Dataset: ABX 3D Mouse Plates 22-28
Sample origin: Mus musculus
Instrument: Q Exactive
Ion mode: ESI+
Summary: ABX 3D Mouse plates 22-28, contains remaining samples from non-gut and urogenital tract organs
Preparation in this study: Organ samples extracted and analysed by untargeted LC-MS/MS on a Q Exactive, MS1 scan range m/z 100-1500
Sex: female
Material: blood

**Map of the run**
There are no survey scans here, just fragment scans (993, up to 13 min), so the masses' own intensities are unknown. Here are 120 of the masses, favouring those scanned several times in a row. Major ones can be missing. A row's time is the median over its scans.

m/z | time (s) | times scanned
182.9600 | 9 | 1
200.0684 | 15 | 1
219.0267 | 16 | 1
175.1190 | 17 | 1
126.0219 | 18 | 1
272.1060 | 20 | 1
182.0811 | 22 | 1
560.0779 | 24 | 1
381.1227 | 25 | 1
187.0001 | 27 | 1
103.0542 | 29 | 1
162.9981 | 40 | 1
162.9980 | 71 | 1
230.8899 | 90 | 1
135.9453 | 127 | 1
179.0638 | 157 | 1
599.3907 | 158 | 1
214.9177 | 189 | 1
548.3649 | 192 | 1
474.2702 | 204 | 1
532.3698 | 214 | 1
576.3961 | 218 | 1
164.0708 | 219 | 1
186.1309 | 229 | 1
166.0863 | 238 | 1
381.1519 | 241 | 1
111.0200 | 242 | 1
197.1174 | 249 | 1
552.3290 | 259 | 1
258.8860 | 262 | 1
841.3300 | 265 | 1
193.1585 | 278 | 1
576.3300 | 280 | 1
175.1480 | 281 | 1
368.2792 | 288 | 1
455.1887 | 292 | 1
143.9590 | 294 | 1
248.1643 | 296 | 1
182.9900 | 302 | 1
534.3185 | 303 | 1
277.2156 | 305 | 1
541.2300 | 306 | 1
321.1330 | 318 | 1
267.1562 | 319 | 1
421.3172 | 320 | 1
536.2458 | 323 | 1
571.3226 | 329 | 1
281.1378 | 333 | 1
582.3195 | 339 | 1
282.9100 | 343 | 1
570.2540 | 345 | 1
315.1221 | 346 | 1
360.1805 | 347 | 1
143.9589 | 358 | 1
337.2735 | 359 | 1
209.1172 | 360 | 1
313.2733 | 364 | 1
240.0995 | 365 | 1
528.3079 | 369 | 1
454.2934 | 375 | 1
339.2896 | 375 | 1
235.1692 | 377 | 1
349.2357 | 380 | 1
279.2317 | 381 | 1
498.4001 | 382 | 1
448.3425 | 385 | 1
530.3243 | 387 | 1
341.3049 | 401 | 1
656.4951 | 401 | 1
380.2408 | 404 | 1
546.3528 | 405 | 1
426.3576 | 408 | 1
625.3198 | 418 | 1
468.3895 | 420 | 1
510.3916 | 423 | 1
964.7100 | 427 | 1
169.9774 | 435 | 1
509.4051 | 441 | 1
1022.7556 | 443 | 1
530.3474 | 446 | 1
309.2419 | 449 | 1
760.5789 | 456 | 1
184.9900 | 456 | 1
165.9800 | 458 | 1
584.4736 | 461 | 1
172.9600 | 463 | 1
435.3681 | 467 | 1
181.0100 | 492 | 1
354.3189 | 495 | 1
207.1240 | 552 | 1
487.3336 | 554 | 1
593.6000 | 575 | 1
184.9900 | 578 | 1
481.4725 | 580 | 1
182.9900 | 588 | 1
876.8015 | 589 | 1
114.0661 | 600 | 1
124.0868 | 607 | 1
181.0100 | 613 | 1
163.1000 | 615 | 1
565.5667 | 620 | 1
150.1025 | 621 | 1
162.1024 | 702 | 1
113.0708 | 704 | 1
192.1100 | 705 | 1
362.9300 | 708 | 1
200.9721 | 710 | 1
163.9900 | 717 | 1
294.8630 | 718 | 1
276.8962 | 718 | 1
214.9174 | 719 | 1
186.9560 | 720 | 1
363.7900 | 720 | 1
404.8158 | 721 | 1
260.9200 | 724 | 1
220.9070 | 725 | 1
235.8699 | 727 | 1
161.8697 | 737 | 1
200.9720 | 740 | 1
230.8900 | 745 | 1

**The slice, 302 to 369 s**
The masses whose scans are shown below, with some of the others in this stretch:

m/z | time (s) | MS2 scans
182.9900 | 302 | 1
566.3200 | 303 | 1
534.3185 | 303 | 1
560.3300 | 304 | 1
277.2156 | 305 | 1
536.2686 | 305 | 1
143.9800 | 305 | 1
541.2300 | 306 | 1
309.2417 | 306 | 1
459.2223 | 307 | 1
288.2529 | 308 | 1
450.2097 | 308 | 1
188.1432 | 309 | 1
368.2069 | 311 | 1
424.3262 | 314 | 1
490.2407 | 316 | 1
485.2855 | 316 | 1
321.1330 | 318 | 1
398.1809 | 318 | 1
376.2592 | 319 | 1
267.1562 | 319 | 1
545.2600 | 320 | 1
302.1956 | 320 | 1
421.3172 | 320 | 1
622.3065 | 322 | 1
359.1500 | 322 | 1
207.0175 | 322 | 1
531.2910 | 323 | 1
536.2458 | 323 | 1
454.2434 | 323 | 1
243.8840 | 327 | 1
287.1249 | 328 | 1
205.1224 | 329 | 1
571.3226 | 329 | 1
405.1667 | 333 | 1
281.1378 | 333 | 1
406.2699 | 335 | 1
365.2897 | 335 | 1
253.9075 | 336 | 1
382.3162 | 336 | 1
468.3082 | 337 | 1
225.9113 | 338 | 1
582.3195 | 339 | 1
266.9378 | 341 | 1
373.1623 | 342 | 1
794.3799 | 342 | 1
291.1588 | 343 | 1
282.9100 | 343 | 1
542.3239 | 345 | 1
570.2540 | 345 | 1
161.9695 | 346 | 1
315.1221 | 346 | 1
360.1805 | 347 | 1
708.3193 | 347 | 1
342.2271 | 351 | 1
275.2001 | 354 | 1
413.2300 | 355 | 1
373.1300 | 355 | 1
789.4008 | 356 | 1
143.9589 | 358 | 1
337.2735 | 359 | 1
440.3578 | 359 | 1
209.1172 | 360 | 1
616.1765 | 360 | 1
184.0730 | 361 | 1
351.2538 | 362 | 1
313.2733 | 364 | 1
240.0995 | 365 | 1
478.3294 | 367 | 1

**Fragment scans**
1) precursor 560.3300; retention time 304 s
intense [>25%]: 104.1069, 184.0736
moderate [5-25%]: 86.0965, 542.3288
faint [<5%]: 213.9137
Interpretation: Best ion formula, uncertain: C26H52NNaO8P+. This ion alone may not settle the call.
Peaks:
- 104.1069 C5H14NO+
- 86.0965 C5H12N+

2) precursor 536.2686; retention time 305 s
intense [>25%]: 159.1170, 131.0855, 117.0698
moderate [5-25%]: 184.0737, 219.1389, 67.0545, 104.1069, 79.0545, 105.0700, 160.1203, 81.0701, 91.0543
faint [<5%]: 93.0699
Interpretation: Best ion formula, uncertain: C24H42NO12+. A better scan would help confirm this.
Peaks:
- 219.1389 C14H19O2+
- 159.1170 C12H15+
- 131.0855 C10H11+
- 117.0698 C9H9+
- 105.0700 C8H9+
- 93.0699 C7H9+
- 91.0543 C7H7+
- 81.0701 C6H9+
- 79.0545 C6H7+
- 67.0545 C5H7+

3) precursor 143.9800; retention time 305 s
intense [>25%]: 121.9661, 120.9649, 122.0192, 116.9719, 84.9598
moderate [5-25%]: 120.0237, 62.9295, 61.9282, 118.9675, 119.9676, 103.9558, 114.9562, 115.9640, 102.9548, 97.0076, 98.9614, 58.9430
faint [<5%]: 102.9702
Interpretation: Reads as inorganic or metal-containing ion.

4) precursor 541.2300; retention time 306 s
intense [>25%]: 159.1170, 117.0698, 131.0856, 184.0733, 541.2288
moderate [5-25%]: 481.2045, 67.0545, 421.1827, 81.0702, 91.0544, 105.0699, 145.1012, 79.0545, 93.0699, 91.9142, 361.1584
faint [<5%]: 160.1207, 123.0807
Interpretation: Low-mass fragments fit 159.1170 C12H15+, 145.1012 C11H13+, 131.0856 C10H11+, 117.0698 C9H9+, 105.0699 C8H9+, 93.0699 C7H9+, 91.0544 C7H7+, 81.0702 C6H9+, 79.0545 C6H7+, 67.0545 C5H7+.

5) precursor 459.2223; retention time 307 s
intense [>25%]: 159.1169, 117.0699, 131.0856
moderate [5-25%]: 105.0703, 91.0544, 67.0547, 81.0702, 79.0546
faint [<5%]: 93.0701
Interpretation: Best ion formula, uncertain: C22H35O10+.
Peaks:
- 159.1169 C12H15+
- 131.0856 C10H11+
- 117.0699 C9H9+
- 105.0703 C8H9+
- 93.0701 C7H9+
- 91.0544 C7H7+
- 81.0702 C6H9+
- 79.0546 C6H7+
- 67.0547 C5H7+

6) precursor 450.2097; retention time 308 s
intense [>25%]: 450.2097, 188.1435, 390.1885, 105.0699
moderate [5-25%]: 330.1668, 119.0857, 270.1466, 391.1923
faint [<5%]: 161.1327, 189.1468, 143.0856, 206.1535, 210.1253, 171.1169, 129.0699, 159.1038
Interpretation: Neutral losses: C2H4O2 to 390.1885, C6H12O6 to 270.1466. Low-mass fragments fit 171.1169 C13H15+, 161.1327 C12H17+, 143.0856 C11H11+, 129.0699 C10H9+, 119.0857 C9H11+, 105.0699 C8H9+.

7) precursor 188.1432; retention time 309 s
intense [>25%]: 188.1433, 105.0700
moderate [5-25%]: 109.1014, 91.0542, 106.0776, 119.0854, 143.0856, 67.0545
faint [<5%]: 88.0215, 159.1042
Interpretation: Ion formula C13H18N+; adduct and structure open.
Peaks:
- 188.1433 precursor
- 143.0856 C11H11+
- 119.0854 C9H11+
- 109.1014 C8H13+
- 106.0776 C8H10+•
- 105.0700 C8H9+
- 91.0542 C7H7+
- 67.0545 C5H7+

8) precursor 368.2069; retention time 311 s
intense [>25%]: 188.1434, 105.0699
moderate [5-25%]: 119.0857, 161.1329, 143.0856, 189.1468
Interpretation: Best ion formula, uncertain: C19H30NO6+.
Peaks:
- 188.1434 C13H18N+
- 161.1329 C12H17+
- 143.0856 C11H11+
- 119.0857 C9H11+
- 105.0699 C8H9+

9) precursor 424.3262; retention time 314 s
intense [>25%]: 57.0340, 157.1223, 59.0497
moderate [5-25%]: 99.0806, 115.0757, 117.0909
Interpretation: C21H46NO7+; most likely C21H42O7 as [M+NH4]+. No structure assigned.
Chance of each structure for C21H42O7 [M+NH4]+:
- C=CCOCC(C)OCC(C)OCC(C)OCC(C)OCC(C)OCC(C)O (0.48)
- C=CCOC(C)COC(C)COC(C)COC(C)COC(C)COC(C)CO (in silico) (0.04)
- something else (0.48)
Peaks:
- 157.1223 C9H17O2+
- 117.0909 C6H13O2+
- 115.0757 C6H11O2+
- 99.0806 C6H11O+
- 59.0497 C3H7O+
- 57.0340 C3H5O+

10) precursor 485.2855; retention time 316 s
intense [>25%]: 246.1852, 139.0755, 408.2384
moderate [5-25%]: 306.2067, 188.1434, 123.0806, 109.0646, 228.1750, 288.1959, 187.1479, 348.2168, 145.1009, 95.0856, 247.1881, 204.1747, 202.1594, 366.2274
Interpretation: C24H41N2O8+; most likely C24H37NO8 as [M+NH4]+. No structure assigned.
Peaks:
- 408.2384 C22H34NO6+
- 366.2274 C20H32NO5+
- 348.2168 C20H30NO4+
- 306.2067 C18H28NO3+
- 288.1959 C18H26NO2+
- 246.1852 C16H24NO+
- 228.1750 C16H22N+
- 204.1747 C14H22N+
- 202.1594 C14H20N+
- 188.1434 C13H18N+
- 187.1479 C14H19+
- 145.1009 C11H13+
- 139.0755 C8H11O2+
- 123.0806 C8H11O+
- 109.0646 C7H9O+
- 95.0856 C7H11+

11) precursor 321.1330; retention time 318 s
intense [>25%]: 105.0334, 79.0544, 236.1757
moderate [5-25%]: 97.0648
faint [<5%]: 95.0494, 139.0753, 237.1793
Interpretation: C17H21O6+; most likely C17H20O6 as [M+H]+. No structure assigned.
Peaks:
- 139.0753 C8H11O2+
- 105.0334 C7H5O+
- 97.0648 C6H9O+
- 95.0494 C6H7O+
- 79.0544 C6H7+

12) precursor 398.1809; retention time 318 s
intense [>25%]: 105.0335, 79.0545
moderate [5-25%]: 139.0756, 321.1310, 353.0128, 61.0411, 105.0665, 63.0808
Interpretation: Best ion formula, uncertain: C19H28NO8+.
Peaks:
- 139.0756 C8H11O2+
- 105.0335 C7H5O+
- 79.0545 C6H7+

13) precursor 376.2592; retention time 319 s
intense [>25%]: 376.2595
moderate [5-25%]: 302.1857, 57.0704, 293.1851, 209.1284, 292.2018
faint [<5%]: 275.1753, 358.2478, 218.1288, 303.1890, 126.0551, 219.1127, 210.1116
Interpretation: Ion formula C21H34N3O3+; adduct and structure open. Class: Benzene and substituted derivatives.
Peaks:
- 376.2595 precursor
- 358.2478 C21H32N3O2+
- 302.1857 C17H24N3O2+
- 293.1851 C16H25N2O3+
- 292.2018 C16H26N3O2+
- 275.1753 C16H23N2O2+
- 219.1127 C12H15N2O2+
- 218.1288 C12H16N3O+
- 210.1116 C11H16NO3+
- 209.1284 C11H17N2O2+
- 126.0551 C6H8NO2+
- 57.0704 C4H9+

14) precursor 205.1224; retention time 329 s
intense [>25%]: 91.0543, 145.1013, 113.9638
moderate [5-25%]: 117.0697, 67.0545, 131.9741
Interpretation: Ion formula C13H17O2+; adduct and structure open.
Peaks:
- 145.1013 C11H13+
- 117.0697 C9H9+
- 91.0543 C7H7+
- 67.0545 C5H7+

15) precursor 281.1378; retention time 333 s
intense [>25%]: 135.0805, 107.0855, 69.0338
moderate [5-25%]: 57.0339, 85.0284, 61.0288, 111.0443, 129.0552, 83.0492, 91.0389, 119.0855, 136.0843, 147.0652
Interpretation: Ion formula C15H21O5+; adduct and structure open.
Chance of each structure for C15H22O6 [M+H-H2O]+:
- Cc1ccc(C2OC(CO)C(O)C(C(O)CO)O2)cc1C (0.27)
- Cc1ccc(C2OCC(O)C(C(O)C(O)CO)O2)cc1C (0.09)
- Cc1ccc(C2OCC(O)C(C(O)C(O)CO)O2)c(C)c1 (0.07)
- something else (0.57)
Peaks:
- 147.0652 C6H11O4+
- 135.0805 C9H11O+
- 129.0552 C6H9O3+
- 119.0855 C9H11+
- 111.0443 C6H7O2+
- 107.0855 C8H11+
- 91.0389 C3H7O3+
- 85.0284 C4H5O2+
- 83.0492 C5H7O+
- 69.0338 C4H5O+
- 61.0288 C2H5O2+
- 57.0339 C3H5O+

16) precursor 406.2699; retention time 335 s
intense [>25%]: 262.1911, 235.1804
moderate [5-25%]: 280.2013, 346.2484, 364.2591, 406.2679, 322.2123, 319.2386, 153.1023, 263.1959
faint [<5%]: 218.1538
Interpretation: Ion formula C22H36N3O4+; adduct and structure open.
Peaks:
- 406.2679 precursor
- 364.2591 C20H34N3O3+
- 346.2484 C20H32N3O2+
- 322.2123 C17H28N3O3+
- 319.2386 C19H31N2O2+
- 280.2013 C15H26N3O2+
- 262.1911 C15H24N3O+
- 235.1804 C14H23N2O+
- 218.1538 C14H20NO+
- 153.1023 C8H13N2O+

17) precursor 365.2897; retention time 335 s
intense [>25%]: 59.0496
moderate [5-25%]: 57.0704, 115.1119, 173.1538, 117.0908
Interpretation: C19H41O6+; most likely C19H40O6 as [M+H]+. No structure assigned.
Chance of each structure for C19H40O6 [M+H]+:
- 5,8,11,14-tetramethyl-4,7,10,13,16-pentaoxaicosan-2-ol, CCCCOCC(C)OCC(C)OCC(C)OCC(C)OCC(C)O (0.08)
- CCCCOC(C)COC(C)COC(C)COC(C)COC(C)CO (0.06)
- something else (0.86)
Peaks:
- 173.1538 C10H21O2+
- 117.0908 C6H13O2+
- 115.1119 C7H15O+
- 59.0496 C3H7O+
- 57.0704 C4H9+

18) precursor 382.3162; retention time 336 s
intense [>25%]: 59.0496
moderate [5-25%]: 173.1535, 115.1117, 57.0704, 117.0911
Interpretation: Comes out with scan 17, and together they fit one molecule, C19H40O6, as [M+H]+ there and [M+NH4]+ here. The ion is then C19H44NO6+.
Chance of each structure for C19H40O6 [M+NH4]+:
- 5,8,11,14-tetramethyl-4,7,10,13,16-pentaoxaicosan-2-ol, CCCCOCC(C)OCC(C)OCC(C)OCC(C)OCC(C)O (0.21)
- CCCCOC(C)COC(C)COC(C)COC(C)COC(C)CO (0.10)
- CC(C)COC(C)COC(C)COC(C)COC(C)COC(C)CO (0.06)
- something else (0.63)
Peaks:
- 173.1535 C10H21O2+
- 117.0911 C6H13O2+
- 115.1117 C7H15O+
- 59.0496 C3H7O+
- 57.0704 C4H9+

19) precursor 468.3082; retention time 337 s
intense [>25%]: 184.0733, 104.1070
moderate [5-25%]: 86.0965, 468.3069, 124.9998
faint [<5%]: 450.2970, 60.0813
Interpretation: Fragments are those of a lysophosphatidylcholine. Mass fits LPC 14:0, C22H46NO7P, as [M+H]+.
Peaks:
- 468.3069 precursor
- 450.2970 C22H45NO6P+
- 184.0733 C5H15NO4P+
- 124.9998 C2H6O4P+
- 104.1070 C5H14NO+
- 86.0965 C5H12N+
- 60.0813 C3H10N+

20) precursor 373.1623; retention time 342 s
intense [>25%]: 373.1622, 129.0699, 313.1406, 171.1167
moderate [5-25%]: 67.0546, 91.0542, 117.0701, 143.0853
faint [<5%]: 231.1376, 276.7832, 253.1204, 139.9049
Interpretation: C19H26NaO6+; most likely C19H26O6 as [M+Na]+. No structure assigned.
Peaks:
- 373.1622 precursor
- 313.1406 C17H22NaO4+
- 253.1204 C15H18NaO2+
- 231.1376 C15H19O2+
- 171.1167 C13H15+
- 143.0853 C11H11+
- 129.0699 C10H9+
- 117.0701 C9H9+
- 91.0542 C7H7+
- 67.0546 C5H7+

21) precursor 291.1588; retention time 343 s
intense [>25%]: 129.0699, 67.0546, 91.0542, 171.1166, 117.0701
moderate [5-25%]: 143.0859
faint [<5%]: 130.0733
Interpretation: C17H23O4+; most likely C17H22O4 as [M+H]+. No structure assigned.
Chance of each structure for C17H22O4 [M+H]+:
- [(Z)-5-acetyloxy-7-phenylhept-2-enyl] acetate, CC(=O)OCC=CCC(CCc1ccccc1)OC(C)=O (0.10)
- something else (0.90)
Peaks:
- 171.1166 C13H15+
- 143.0859 C11H11+
- 129.0699 C10H9+
- 117.0701 C9H9+
- 91.0542 C7H7+
- 67.0546 C5H7+

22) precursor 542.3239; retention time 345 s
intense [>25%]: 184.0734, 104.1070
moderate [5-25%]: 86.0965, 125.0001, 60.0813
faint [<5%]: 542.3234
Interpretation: Fragments are those of a lysophosphatidylcholine. Mass fits LPC 20:5, C28H48NO7P, as [M+H]+.
Peaks:
- 542.3234 precursor
- 184.0734 C5H15NO4P+
- 125.0001 C2H6O4P+
- 104.1070 C5H14NO+
- 86.0965 C5H12N+
- 60.0813 C3H10N+

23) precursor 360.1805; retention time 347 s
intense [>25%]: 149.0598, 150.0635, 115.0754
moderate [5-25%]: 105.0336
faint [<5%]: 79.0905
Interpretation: C20H26NO5+; most likely C20H22O5 as [M+NH4]+. No structure assigned.
Peaks:
- 149.0598 C9H9O2+
- 115.0754 C6H11O2+
- 105.0336 C7H5O+

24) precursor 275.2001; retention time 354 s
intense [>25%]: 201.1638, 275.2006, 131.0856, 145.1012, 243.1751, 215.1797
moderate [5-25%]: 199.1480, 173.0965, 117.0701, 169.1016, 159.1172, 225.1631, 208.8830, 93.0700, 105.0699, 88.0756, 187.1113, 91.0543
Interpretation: Ion formula C18H27O2+; adduct and structure open.
Peaks:
- 275.2006 precursor
- 243.1751 C17H23O+
- 225.1631 C17H21+
- 215.1797 C16H23+
- 201.1638 C15H21+
- 199.1480 C15H19+
- 187.1113 C13H15O+
- 173.0965 C12H13O+
- 159.1172 C12H15+
- 145.1012 C11H13+
- 131.0856 C10H11+
- 117.0701 C9H9+
- 105.0699 C8H9+
- 93.0700 C7H9+
- 91.0543 C7H7+

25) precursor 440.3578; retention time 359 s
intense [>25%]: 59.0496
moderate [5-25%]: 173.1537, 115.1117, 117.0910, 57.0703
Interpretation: C22H50NO7+; most likely C22H46O7 as [M+NH4]+. No structure assigned. Class: Organooxygen compounds.
Chance of each structure for C22H46O7 [M+NH4]+:
- CCCCOCC(C)OCC(C)OCC(C)OCC(C)OCC(C)OCC(C)O (0.44)
- CCCCOC(C)COC(C)COC(C)COC(C)COC(C)COC(C)CO (0.14)
- CC(C)COC(C)COC(C)COC(C)COC(C)COC(C)COC(C)CO (0.05)
- something else (0.37)
Peaks:
- 173.1537 C10H21O2+
- 117.0910 C6H13O2+
- 115.1117 C7H15O+
- 59.0496 C3H7O+
- 57.0703 C4H9+

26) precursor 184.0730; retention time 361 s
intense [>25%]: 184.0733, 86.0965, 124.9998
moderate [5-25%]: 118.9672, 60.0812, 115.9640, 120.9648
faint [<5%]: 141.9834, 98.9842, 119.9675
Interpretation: Ion formula C5H15NO4P+; adduct and structure open. Class: Organonitrogen compounds.
Peaks:
- 184.0733 precursor
- 124.9998 C2H6O4P+
- 98.9842 H4O4P+
- 86.0965 C5H12N+
- 60.0812 C3H10N+

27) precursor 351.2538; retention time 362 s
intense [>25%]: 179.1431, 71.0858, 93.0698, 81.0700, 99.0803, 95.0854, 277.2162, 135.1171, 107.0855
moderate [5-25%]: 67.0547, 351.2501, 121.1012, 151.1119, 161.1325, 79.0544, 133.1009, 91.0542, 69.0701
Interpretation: Ion formula C21H35O4+; adduct and structure open.
Peaks:
- 351.2501 precursor
- 277.2162 C18H29O2+
- 179.1431 C12H19O+
- 161.1325 C12H17+
- 151.1119 C10H15O+
- 135.1171 C10H15+
- 133.1009 C10H13+
- 121.1012 C9H13+
- 107.0855 C8H11+
- 99.0803 C6H11O+
- 95.0854 C7H11+
- 93.0698 C7H9+
- 91.0542 C7H7+
- 81.0700 C6H9+
- 79.0544 C6H7+
- 71.0858 C5H11+
- 69.0701 C5H9+
- 67.0547 C5H7+

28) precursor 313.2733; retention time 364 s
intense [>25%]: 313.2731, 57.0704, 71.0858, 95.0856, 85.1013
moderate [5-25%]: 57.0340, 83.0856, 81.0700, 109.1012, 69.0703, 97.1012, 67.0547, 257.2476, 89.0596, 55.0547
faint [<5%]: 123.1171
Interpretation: Ion formula C19H37O3+; adduct and structure open.
Peaks:
- 313.2731 precursor
- 257.2476 C16H33O2+
- 123.1171 C9H15+
- 109.1012 C8H13+
- 97.1012 C7H13+
- 95.0856 C7H11+
- 85.1013 C6H13+
- 83.0856 C6H11+
- 81.0700 C6H9+
- 71.0858 C5H11+
- 69.0703 C5H9+
- 67.0547 C5H7+
- 57.0704 C4H9+
- 57.0340 C3H5O+
- 55.0547 C4H7+

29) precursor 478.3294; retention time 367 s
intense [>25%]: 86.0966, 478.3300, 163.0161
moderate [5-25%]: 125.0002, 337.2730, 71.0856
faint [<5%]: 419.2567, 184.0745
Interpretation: Ion formula C24H49NO6P+; adduct and structure open.
Peaks:
- 478.3300 precursor
- 419.2567 C21H40O6P+
- 337.2730 C21H37O3+
- 163.0161 C5H8O4P+
- 125.0002 C2H6O4P+
- 86.0966 C5H12N+
- 71.0856 C5H11+

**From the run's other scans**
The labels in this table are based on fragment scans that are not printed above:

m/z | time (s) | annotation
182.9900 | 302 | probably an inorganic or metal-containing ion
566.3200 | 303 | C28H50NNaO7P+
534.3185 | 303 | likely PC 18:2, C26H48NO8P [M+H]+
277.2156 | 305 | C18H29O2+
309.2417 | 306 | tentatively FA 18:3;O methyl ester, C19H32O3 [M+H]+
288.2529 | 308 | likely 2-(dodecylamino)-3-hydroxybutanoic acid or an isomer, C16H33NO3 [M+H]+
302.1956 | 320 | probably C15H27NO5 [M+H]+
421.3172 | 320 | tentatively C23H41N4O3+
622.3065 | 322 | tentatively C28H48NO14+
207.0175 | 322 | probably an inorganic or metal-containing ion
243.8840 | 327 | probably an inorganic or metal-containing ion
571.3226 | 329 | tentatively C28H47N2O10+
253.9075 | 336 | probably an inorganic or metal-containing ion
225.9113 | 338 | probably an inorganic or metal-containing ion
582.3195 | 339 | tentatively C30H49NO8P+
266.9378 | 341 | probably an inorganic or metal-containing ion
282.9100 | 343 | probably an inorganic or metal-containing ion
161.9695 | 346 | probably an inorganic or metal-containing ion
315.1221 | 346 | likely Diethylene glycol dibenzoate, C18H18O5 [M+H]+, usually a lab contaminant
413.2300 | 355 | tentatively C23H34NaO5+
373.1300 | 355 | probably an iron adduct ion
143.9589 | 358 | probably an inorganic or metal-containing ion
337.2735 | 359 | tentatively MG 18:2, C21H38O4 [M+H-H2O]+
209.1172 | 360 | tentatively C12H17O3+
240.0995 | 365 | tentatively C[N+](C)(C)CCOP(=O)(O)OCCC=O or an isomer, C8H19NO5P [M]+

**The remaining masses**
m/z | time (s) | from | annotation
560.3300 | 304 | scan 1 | tentatively C26H52NNaO8P+
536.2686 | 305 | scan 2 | tentatively C24H42NO12+
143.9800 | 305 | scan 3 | probably an inorganic or metal-containing ion
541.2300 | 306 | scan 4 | no label
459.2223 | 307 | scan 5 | tentatively C22H35O10+
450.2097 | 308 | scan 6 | no label
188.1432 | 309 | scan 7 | C13H18N+
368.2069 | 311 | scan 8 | tentatively C19H30NO6+
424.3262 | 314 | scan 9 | probably C21H42O7 [M+NH4]+
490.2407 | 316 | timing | probably [M+Na]+ of the molecule that gives 485.2855 (C24H37NO8)
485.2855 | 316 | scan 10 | probably C24H37NO8 [M+NH4]+
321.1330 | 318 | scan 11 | probably C17H20O6 [M+H]+
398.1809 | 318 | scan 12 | tentatively C19H28NO8+
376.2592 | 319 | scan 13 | C21H34N3O3+
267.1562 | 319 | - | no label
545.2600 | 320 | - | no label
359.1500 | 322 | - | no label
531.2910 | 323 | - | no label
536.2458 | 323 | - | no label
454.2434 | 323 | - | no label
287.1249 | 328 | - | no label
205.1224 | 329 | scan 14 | C13H17O2+
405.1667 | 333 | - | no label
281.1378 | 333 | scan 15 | C15H21O5+
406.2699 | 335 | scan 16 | C22H36N3O4+
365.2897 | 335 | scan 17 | probably C19H40O6 [M+H]+
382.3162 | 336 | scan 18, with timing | probably [M+NH4]+ of the molecule that gives 365.2897 (C19H40O6)
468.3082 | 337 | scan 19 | LPC 14:0, C22H46NO7P [M+H]+
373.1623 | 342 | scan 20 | probably C19H26O6 [M+Na]+
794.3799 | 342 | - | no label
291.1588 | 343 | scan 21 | probably C17H22O4 [M+H]+
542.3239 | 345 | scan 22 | LPC 20:5, C28H48NO7P [M+H]+
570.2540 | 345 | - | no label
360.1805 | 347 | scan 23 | probably C20H22O5 [M+NH4]+
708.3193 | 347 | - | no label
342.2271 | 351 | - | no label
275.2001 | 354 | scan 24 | C18H27O2+
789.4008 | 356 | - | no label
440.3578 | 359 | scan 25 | probably C22H46O7 [M+NH4]+
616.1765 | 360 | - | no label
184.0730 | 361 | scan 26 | C5H15NO4P+
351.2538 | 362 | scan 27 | C21H35O4+
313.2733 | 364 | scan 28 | C19H37O3+
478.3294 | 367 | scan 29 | C24H49NO6P+

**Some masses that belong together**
- At 316 s, 2 masses probably come from one molecule, C24H37NO8: 485.2855 [M+NH4]+ and 490.2407 [M+Na]+.
- At 335 s, 2 masses probably come from one molecule, C19H40O6: 365.2897 [M+H]+ and 382.3162 [M+NH4]+.